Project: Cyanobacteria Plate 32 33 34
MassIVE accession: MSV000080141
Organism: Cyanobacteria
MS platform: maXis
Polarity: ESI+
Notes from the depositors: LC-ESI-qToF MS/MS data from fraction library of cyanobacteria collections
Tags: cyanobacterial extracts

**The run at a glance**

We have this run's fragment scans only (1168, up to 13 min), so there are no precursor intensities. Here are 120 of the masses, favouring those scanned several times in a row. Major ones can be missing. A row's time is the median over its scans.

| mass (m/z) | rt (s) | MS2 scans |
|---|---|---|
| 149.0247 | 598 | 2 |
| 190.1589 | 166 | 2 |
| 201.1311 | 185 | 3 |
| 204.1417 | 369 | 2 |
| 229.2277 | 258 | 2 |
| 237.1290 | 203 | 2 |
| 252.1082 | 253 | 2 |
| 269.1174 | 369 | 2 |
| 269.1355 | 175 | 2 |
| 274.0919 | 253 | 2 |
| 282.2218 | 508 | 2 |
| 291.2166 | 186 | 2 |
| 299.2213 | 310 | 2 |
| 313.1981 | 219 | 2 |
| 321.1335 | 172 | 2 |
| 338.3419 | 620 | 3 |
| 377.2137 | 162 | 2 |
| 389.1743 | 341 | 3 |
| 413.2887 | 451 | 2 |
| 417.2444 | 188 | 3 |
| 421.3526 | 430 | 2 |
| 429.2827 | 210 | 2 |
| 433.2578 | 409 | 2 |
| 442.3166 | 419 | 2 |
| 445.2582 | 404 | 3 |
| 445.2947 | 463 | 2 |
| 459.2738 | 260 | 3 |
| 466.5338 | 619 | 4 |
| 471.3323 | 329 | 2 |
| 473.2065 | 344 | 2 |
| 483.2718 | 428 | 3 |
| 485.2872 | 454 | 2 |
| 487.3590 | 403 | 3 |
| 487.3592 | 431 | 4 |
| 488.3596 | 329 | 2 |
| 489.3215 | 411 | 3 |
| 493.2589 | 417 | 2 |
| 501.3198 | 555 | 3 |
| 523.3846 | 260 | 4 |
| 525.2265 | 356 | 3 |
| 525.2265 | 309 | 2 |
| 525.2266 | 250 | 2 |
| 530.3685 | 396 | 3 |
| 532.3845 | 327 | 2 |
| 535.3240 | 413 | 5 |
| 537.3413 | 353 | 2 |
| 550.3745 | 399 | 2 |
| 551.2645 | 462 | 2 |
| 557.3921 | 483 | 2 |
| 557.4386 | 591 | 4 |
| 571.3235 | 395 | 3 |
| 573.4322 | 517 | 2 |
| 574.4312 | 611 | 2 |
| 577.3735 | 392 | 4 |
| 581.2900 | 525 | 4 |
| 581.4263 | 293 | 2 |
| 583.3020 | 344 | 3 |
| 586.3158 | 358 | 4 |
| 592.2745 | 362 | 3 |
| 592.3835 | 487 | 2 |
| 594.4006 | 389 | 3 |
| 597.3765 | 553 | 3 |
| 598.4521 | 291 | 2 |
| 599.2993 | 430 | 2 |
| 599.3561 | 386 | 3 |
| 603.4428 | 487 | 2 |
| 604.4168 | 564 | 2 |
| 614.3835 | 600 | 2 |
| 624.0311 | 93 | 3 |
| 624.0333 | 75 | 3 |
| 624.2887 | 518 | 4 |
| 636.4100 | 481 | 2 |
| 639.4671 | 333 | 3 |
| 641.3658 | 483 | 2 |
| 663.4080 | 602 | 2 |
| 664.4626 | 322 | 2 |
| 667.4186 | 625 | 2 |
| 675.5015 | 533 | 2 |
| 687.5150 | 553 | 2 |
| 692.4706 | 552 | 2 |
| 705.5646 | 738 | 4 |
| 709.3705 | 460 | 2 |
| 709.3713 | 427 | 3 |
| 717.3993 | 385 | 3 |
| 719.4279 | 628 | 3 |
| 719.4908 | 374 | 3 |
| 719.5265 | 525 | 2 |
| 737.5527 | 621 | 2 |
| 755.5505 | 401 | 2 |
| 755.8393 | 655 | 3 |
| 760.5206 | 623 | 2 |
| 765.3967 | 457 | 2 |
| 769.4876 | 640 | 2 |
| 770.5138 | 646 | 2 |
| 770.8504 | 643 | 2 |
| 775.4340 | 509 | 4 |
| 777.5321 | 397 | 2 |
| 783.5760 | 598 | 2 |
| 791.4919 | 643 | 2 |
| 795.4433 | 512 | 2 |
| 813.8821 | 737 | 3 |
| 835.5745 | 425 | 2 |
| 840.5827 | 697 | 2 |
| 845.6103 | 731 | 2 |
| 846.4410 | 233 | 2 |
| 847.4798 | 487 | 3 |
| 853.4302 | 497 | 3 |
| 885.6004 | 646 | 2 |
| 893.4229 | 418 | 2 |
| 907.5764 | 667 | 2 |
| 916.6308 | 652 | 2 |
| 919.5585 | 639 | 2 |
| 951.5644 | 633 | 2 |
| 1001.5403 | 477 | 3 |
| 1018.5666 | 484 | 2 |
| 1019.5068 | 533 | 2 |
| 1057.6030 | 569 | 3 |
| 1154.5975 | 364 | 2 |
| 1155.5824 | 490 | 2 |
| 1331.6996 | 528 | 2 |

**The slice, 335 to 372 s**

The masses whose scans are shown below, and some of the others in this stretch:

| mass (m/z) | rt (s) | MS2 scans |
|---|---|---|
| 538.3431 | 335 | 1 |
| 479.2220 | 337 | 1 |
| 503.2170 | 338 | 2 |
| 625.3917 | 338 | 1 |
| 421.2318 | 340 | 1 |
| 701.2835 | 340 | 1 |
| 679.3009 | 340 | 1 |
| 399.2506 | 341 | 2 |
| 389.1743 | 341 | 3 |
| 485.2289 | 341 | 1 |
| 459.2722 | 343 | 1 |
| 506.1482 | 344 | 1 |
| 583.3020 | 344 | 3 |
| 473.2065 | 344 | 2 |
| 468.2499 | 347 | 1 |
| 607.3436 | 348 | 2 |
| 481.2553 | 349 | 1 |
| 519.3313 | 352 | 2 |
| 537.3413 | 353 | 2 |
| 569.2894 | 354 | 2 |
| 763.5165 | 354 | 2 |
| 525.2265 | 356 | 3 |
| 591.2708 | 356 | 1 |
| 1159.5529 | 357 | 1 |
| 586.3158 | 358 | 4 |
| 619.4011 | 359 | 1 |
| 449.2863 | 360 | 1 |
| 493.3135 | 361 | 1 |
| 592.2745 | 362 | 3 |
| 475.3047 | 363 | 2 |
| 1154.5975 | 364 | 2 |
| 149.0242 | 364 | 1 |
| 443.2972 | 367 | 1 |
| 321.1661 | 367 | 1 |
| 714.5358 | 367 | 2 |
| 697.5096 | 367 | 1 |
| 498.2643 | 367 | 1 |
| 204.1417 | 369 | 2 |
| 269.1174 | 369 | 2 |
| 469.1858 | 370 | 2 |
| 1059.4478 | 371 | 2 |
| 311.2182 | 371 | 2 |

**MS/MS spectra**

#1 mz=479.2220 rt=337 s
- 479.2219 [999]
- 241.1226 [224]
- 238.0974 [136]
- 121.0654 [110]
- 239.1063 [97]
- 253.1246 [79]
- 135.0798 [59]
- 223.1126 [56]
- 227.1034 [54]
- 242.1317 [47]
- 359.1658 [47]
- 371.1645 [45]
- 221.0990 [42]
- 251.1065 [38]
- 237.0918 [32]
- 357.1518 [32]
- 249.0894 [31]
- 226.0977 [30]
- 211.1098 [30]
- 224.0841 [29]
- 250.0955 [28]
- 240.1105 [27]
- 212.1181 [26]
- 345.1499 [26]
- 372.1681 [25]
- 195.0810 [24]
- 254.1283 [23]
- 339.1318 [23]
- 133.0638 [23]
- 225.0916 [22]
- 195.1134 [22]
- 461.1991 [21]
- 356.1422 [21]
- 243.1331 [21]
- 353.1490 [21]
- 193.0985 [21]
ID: Candidate ion formulas, none certain: C24H35N2O6S+, score 0.12. Low-mass fragments fit 121.0654 C8H9O+.

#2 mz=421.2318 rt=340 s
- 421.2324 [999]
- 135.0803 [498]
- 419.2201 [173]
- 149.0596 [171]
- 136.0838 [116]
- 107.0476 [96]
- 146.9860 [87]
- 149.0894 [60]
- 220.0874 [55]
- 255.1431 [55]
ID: [M+Na]+ of C18H39O7P; best candidate, uncertain: Tri(butoxyethyl)phosphate, CCCCOCCOP(=O)(OCCOCCCC)OCCOCCCC. This scan alone may not settle the call.
Peak assignments:
  m/z 421.2324 precursor
  m/z 149.0596 C9H9O2+
Possible structures for C18H39O7P [M+Na]+ (probability):
  Tri(butoxyethyl)phosphate, CCCCOCCOP(=O)(OCCOCCCC)OCCOCCCC: 64%
  tris(4-hydroxy-3,3-dimethylbutyl) phosphate, CC(C)(CO)CCOP(=O)(OCCC(C)(C)CO)OCCC(C)(C)CO: 3%
  something else: 33%

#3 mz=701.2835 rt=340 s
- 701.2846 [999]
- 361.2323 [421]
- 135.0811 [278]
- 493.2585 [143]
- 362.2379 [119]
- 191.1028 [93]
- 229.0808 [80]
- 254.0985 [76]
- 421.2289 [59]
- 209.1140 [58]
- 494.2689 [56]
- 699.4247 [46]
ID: Ion C39H47ClNaO8+, likely [M+Na]+ of C39H47ClO8; structure open. This ion alone may not settle the call.
Peak assignments:
  m/z 701.2846 precursor
  m/z 361.2323 C20H34NaO4+
  m/z 209.1140 C10H18NaO3+
  m/z 191.1028 C10H16NaO2+

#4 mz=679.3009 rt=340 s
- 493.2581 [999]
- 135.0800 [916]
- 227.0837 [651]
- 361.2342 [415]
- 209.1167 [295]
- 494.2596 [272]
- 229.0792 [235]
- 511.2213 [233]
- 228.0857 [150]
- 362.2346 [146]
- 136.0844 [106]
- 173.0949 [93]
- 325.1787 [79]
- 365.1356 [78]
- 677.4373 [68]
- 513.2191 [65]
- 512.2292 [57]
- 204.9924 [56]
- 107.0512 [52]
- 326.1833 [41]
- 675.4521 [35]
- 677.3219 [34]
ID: Comes out with scan 3, and the two masses fit one molecule, C39H47ClO8, as [M+Na]+ there and [M+H]+ here. So this ion is probably C39H48ClO8+.
Peak assignments:
  m/z 513.2191 C33H34ClO3+
  m/z 511.2213 C30H36ClO5+
  m/z 365.1356 C16H26ClO7+
  m/z 229.0792 C15H14Cl+
  m/z 227.0837 C12H16ClO2+
  m/z 209.1167 C12H17O3+
  m/z 173.0949 C12H13O+
Possible structures for C39H47ClO8 [M+H]+ (probability):
  CC(C)(c1ccc(OCC(O)CO)cc1)c1ccc(OCC(O)COc2ccc(C(C)(C)c3ccc(OCC(O)CCl)cc3)cc2)cc1 (in silico): 22%
  something else: 78%

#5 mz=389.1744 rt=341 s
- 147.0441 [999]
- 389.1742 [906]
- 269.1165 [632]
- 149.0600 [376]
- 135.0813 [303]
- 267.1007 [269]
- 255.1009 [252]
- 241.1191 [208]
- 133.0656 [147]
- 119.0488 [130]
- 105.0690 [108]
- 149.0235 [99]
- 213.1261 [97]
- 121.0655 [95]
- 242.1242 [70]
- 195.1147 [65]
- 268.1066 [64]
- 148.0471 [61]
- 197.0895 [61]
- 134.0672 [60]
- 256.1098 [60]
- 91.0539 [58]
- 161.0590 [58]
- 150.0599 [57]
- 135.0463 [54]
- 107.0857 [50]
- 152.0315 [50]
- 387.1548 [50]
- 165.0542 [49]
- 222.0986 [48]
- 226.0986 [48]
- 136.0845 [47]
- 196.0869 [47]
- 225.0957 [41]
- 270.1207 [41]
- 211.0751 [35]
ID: Candidate ion formulas, none certain: C17H29N2O6S+, score 0.11. Low-mass fragments fit 121.0655 C8H9O+, 91.0539 C7H7+.

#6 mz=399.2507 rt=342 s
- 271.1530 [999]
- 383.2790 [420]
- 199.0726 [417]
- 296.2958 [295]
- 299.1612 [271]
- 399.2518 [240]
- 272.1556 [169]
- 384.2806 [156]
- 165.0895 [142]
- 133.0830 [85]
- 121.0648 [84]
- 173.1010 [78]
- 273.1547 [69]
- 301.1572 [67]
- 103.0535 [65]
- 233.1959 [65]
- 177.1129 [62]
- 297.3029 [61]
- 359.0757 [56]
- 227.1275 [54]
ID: Elutes with scan 2, and together they fit one molecule, C18H39O7P, as [M+Na]+ there and [M+H]+ here. So this ion is probably C18H40O7P+.

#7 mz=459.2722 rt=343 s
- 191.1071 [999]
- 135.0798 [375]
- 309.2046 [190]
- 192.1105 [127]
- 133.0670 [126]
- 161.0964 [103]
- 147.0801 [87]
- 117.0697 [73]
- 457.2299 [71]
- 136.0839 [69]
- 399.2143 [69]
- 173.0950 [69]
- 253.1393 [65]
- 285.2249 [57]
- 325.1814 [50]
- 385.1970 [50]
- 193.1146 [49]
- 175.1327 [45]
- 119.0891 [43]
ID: Ion C27H39O6+, likely [M+H]+ of C27H38O6; structure open.
Peak assignments:
  m/z 399.2143 C24H31O5+ loss of C3H8O
  m/z 325.1814 C21H25O3+
  m/z 309.2046 C18H29O4+
  m/z 191.1071 C12H15O2+
  m/z 175.1327 C9H19O3+
  m/z 173.0950 C12H13O+
  m/z 161.0964 C11H13O+
  m/z 147.0801 C10H11O+
  m/z 117.0697 C9H9+
Possible structures for C27H38O6 [M+H]+ (probability):
  CCCCOCCOCC(O)COc1ccc(C(C)(C)c2ccc(OCC3CO3)cc2)cc1: 60%
  something else: 40%

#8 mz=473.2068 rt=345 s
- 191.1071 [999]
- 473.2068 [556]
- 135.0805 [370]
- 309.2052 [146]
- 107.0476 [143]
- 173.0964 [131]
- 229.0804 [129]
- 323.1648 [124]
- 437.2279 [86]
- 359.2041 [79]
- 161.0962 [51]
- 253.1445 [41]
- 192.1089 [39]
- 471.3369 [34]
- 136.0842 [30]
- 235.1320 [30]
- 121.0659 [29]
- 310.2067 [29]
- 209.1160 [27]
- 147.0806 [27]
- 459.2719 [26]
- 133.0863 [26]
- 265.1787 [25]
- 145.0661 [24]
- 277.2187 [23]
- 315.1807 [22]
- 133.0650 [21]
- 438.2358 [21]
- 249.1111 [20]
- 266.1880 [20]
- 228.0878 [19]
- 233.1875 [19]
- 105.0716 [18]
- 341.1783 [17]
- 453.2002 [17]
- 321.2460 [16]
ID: Tentatively CCCCOCC(O)COc1ccc(C(C)(C)c2ccc(OCC(O)CCl)cc2)cc1 or a related isomer (C25H35ClO5, [M+Na]+).
Peak assignments:
  m/z 473.2068 precursor
  m/z 437.2279 C25H34NaO5+ loss of HCl
  m/z 253.1445 C14H21O4+
  m/z 191.1071 C12H15O2+
  m/z 173.0964 C12H13O+
  m/z 161.0962 C11H13O+
  m/z 107.0476 C5H8NaO+
Possible structures for C25H35ClO5 [M+Na]+ (probability):
  CCCCOCC(O)COc1ccc(C(C)(C)c2ccc(OCC(O)CCl)cc2)cc1: 43%
  something else: 57%

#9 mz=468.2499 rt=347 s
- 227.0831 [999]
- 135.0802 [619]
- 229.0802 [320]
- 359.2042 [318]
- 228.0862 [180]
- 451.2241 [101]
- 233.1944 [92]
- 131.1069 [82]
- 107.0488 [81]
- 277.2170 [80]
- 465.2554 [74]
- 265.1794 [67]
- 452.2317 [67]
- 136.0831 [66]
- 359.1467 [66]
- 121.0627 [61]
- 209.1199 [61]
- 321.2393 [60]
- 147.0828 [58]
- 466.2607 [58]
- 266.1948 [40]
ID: Comes out with scan 8, and together they fit one molecule, C25H35ClO5, as [M+Na]+ there and [M+NH4]+ here. The ion is then C25H39ClNO5+.
Peak assignments:
  m/z 451.2241 C25H36ClO5+ loss of NH3
  m/z 277.2170 C18H29O2+
  m/z 266.1948 C12H28NO5+
  m/z 265.1794 C16H25O3+
  m/z 227.0831 C12H16ClO2+
  m/z 131.1069 C7H15O2+
  m/z 107.0488 C7H7O+

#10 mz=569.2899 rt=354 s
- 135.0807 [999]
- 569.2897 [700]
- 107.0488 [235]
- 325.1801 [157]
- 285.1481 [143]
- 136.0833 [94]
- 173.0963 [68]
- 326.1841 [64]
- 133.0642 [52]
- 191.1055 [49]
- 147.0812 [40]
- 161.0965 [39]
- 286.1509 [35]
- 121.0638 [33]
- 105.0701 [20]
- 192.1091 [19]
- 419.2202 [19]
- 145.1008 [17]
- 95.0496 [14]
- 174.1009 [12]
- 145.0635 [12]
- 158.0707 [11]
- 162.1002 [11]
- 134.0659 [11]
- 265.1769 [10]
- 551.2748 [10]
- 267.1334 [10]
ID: Tentatively CC(C)(c1ccc(O)cc1)c1ccc(OCC(O)COc2ccc(C(C)(C)c3ccc(OCC4CO4)cc3)cc2)cc1 or a related isomer (C36H40O6, [M+H]+).
Peak assignments:
  m/z 569.2897 precursor
  m/z 325.1801 C21H25O3+
  m/z 285.1481 C18H21O3+
  m/z 191.1055 C12H15O2+
  m/z 173.0963 C12H13O+
  m/z 133.0642 C9H9O+
  m/z 107.0488 C7H7O+

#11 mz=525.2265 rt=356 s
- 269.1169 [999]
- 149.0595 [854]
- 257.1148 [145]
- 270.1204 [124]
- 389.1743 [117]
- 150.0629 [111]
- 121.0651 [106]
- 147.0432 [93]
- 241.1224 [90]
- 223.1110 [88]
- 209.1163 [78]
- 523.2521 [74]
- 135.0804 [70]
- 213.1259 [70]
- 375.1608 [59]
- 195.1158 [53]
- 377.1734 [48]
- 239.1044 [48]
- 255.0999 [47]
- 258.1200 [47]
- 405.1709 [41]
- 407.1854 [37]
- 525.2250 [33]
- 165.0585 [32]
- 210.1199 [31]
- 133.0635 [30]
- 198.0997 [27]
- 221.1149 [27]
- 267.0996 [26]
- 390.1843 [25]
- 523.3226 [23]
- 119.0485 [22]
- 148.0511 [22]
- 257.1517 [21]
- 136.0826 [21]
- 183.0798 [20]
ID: Ion C33H33O6+, likely [M+H]+ of C33H32O6; structure open.
Peak assignments:
  m/z 525.2250 precursor
  m/z 405.1709 C25H25O5+
  m/z 389.1743 C25H25O4+
  m/z 377.1734 C24H25O4+
  m/z 375.1608 C24H23O4+
  m/z 269.1169 C17H17O3+
  m/z 255.0999 C16H15O3+
  m/z 241.1224 C16H17O2+
  m/z 223.1110 C16H15O+
  m/z 213.1259 C15H17O+
  m/z 209.1163 C12H17O3+
  m/z 195.1158 C15H15+
  m/z 149.0595 C9H9O2+
  m/z 147.0432 C9H7O2+
  m/z 121.0651 C8H9O+

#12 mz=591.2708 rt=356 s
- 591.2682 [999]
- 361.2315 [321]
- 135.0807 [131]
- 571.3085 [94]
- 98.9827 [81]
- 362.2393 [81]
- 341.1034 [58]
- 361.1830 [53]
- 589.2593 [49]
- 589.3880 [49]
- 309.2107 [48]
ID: Appears at about the same time as scan 10, and together they fit one molecule, C36H40O6, as [M+H]+ there and [M+Na]+ here. So this ion is probably C36H40NaO6+.

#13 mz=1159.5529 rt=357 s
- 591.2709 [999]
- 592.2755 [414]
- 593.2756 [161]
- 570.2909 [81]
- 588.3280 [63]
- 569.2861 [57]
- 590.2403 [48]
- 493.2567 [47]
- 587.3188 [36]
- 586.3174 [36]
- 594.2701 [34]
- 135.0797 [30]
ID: Comes out with scan 10, and together they fit one molecule, C36H40O6, as [M+H]+ there and [2M+Na]+ here. So this ion is probably C72H80NaO12+.

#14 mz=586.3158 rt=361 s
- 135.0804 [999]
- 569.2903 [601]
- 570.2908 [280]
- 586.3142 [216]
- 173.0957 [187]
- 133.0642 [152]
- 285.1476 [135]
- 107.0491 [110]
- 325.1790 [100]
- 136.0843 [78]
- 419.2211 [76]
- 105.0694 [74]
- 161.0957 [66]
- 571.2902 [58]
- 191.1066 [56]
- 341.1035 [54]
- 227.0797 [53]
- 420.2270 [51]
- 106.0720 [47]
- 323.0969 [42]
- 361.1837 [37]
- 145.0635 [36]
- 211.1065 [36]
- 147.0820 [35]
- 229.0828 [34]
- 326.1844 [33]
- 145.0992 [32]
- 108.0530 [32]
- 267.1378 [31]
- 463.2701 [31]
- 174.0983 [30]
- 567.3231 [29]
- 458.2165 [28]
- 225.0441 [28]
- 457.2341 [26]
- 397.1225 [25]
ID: Comes out with scan 10, and the two masses fit one molecule, C36H40O6, as [M+H]+ there and [M+NH4]+ here. The ion is then C36H44NO6+.
Peak assignments:
  m/z 586.3142 precursor
  m/z 569.2903 C36H41O6+ loss of NH3
  m/z 419.2211 C27H31O4+
  m/z 341.1035 C19H17O6+
  m/z 325.1790 C21H25O3+
  m/z 285.1476 C18H21O3+
  m/z 191.1066 C12H15O2+
  m/z 173.0957 C12H13O+
  m/z 161.0957 C11H13O+
  m/z 133.0642 C9H9O+
  m/z 107.0491 C7H7O+
  m/z 105.0694 C8H9+
Possible structures for C36H40O6 [M+NH4]+ (probability):
  CC(C)(c1ccc(O)cc1)c1ccc(OCC(O)COc2ccc(C(C)(C)c3ccc(OCC4CO4)cc3)cc2)cc1: 34%
  CC1(C)c2ccc(cc2)OCC(O)COc2ccc(cc2)C(C)(C)c2ccc(cc2)OCC(O)COc2ccc1cc2: 24%
  something else: 42%

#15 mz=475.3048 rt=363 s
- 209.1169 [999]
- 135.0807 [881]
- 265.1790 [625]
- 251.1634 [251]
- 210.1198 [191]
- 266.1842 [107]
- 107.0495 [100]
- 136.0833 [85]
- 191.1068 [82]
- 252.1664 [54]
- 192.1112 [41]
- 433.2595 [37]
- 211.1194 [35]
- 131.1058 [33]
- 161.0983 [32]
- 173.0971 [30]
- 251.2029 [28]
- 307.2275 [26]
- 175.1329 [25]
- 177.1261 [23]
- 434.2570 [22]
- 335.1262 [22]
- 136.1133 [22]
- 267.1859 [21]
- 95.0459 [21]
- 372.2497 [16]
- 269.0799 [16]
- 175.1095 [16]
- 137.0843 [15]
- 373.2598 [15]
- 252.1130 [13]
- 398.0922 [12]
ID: Tentatively CCC(C)OCC(O)COc1ccc(C(C)(C)c2ccc(OCC(O)COC(C)C)cc2)cc1 or a related isomer (C28H42O6, [M+H]+).
Peak assignments:
  m/z 265.1790 C16H25O3+
  m/z 251.1634 C15H23O3+
  m/z 209.1169 C12H17O3+
  m/z 191.1068 C12H15O2+
  m/z 107.0495 C7H7O+
Possible structures for C28H42O6 [M+H]+ (probability):
  CCC(C)OCC(O)COc1ccc(C(C)(C)c2ccc(OCC(O)COC(C)C)cc2)cc1: 17%
  CC(C)OCC(O)COc1ccc(C(C)(C)c2ccc(OCC(O)COC(C)(C)C)cc2)cc1: 11%
  something else: 72%

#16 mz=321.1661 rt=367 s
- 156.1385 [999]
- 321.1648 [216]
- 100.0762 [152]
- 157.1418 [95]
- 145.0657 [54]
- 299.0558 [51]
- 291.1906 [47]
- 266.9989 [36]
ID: Candidate ion formulas, none certain: C13H25N2O7+, score 0.42. Low-mass fragments fit 156.1385 C9H18NO+, 100.0762 C5H10NO+.

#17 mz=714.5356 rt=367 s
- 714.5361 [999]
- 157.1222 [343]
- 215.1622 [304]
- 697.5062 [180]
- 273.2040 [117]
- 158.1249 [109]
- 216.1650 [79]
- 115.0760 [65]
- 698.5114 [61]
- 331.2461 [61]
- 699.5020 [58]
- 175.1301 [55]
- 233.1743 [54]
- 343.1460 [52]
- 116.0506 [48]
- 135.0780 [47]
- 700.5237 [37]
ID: Losses from the precursor: NH3 to 697.5062. Low-mass fragments fit 115.0760 C6H11O2+.

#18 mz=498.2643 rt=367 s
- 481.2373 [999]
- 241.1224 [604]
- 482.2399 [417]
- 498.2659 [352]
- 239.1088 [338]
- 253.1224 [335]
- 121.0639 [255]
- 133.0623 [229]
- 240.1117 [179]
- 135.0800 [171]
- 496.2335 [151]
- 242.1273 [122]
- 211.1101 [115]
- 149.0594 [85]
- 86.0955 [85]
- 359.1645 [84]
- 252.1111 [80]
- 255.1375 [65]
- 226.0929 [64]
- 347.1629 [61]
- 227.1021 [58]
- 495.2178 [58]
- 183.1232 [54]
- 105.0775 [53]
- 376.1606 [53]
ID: Losses from the precursor: NH3 to 481.2373. Low-mass fragments fit 86.0955 C5H12N+.

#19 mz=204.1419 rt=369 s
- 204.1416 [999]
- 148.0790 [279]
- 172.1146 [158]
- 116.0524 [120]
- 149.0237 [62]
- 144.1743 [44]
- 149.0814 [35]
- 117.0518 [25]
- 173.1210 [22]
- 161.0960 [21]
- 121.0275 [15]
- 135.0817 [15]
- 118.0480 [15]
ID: [M+H]+ of C10H21NOS; best candidate, uncertain: O-methyl N,N-dibutylcarbamothioate, CCCCN(CCCC)C(=S)OC.
Peak assignments:
  m/z 204.1416 precursor
  m/z 172.1146 C9H18NS+ loss of CH4O
  m/z 148.0790 C6H14NOS+ loss of C4H8
  m/z 144.1743 C9H22N+ loss of COS
  m/z 116.0524 C5H10NS+ loss of C5H12O
Possible structures for C10H21NOS [M+H]+ (probability):
  O-methyl N,N-dibutylcarbamothioate, CCCCN(CCCC)C(=S)OC: 65%
  something else: 35%

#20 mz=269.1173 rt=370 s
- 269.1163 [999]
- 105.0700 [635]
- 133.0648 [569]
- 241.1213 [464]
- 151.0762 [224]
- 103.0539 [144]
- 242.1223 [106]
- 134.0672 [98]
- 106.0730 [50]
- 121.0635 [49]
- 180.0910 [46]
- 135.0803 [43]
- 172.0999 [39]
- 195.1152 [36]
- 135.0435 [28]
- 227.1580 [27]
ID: Composition C17H17O3+; not identified further.
Peak assignments:
  m/z 269.1163 precursor
  m/z 241.1213 C16H17O2+ loss of CO
  m/z 151.0762 C9H11O2+
  m/z 135.0435 C8H7O2+
  m/z 133.0648 C9H9O+
  m/z 105.0700 C8H9+
  m/z 103.0539 C8H7+

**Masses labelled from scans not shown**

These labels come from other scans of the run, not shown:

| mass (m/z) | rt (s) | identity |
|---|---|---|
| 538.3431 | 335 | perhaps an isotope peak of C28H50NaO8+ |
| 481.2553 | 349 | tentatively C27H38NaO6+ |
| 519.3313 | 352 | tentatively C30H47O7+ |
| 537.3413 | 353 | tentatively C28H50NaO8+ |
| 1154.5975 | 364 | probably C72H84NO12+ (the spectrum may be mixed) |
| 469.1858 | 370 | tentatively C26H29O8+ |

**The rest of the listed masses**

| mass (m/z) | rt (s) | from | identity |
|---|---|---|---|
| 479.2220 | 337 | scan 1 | unknown |
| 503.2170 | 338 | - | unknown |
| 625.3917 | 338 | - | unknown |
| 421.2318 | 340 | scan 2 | tentatively Tri(butoxyethyl)phosphate, C18H39O7P [M+Na]+, usually a lab contaminant |
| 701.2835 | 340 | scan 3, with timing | probably [M+Na]+ of the molecule that gives 679.3009 (C39H47ClO8) |
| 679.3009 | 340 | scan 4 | probably C39H47ClO8 [M+H]+ |
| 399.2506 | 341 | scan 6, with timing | probably [M+H]+ of the molecule that gives 421.2318 (tentatively Tri(butoxyethyl)phosphate), usually a lab contaminant |
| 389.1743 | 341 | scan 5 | unknown |
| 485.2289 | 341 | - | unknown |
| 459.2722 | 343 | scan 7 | probably C27H38O6 [M+H]+ |
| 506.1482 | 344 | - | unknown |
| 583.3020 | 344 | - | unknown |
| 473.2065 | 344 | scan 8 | tentatively CCCCOCC(O)COc1ccc(C(C)(C)c2ccc(OCC(O)CCl)cc2)cc1 or an isomer, C25H35ClO5 [M+Na]+, usually a lab contaminant |
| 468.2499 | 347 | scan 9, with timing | probably [M+NH4]+ of the molecule that gives 473.2065 (C25H35ClO5), usually a lab contaminant |
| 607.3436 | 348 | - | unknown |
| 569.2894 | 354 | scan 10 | tentatively CC(C)(c1ccc(O)cc1)c1ccc(OCC(O)COc2ccc(C(C)(C)c3ccc(OCC4CO4)cc3)cc2)cc1 or an isomer, C36H40O6 [M+H]+, usually a lab contaminant |
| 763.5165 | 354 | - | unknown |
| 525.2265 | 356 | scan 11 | probably C33H32O6 [M+H]+ |
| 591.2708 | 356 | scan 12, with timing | probably [M+Na]+ of the molecule that gives 569.2894 (C36H40O6), usually a lab contaminant |
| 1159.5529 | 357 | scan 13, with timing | probably [2M+Na]+ of the molecule that gives 569.2894 (C36H40O6), usually a lab contaminant |
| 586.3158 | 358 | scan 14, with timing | probably [M+NH4]+ of the molecule that gives 569.2894 (C36H40O6), usually a lab contaminant |
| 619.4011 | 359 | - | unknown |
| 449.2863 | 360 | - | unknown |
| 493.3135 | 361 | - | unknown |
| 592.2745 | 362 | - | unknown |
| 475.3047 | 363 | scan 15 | tentatively CCC(C)OCC(O)COc1ccc(C(C)(C)c2ccc(OCC(O)COC(C)C)cc2)cc1 or an isomer, C28H42O6 [M+H]+ |
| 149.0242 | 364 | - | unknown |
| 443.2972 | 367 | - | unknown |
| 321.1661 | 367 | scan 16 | unknown |
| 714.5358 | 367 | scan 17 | unknown |
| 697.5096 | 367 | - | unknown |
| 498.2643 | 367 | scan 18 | unknown |
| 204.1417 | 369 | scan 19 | tentatively O-methyl N,N-dibutylcarbamothioate, C10H21NOS [M+H]+, usually a lab contaminant |
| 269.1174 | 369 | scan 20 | C17H17O3+ |
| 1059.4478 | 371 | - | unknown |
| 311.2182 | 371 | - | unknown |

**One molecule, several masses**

- At 340 s, 2 masses probably come from one molecule, tentatively Tri(butoxyethyl)phosphate (C18H39O7P), usually a lab contaminant: 421.2318 [M+Na]+ and 399.2506 [M+H]+.
- At 340 s, 2 masses probably come from one molecule, C39H47ClO8: 679.3009 [M+H]+ and 701.2835 [M+Na]+.
- At 344 s, 2 masses probably come from one molecule, tentatively CCCCOCC(O)COc1ccc(C(C)(C)c2ccc(OCC(O)CCl)cc2)cc1 or an isomer (C25H35ClO5), usually a lab contaminant: 473.2065 [M+Na]+ and 468.2499 [M+NH4]+.
- At 354 s, 4 masses probably come from one molecule, tentatively CC(C)(c1ccc(O)cc1)c1ccc(OCC(O)COc2ccc(C(C)(C)c3ccc(OCC4CO4)cc3)cc2)cc1 or an isomer (C36H40O6), usually a lab contaminant: 569.2894 [M+H]+, 591.2708 [M+Na]+, 586.3158 [M+NH4]+ and 1159.5529 [2M+Na]+.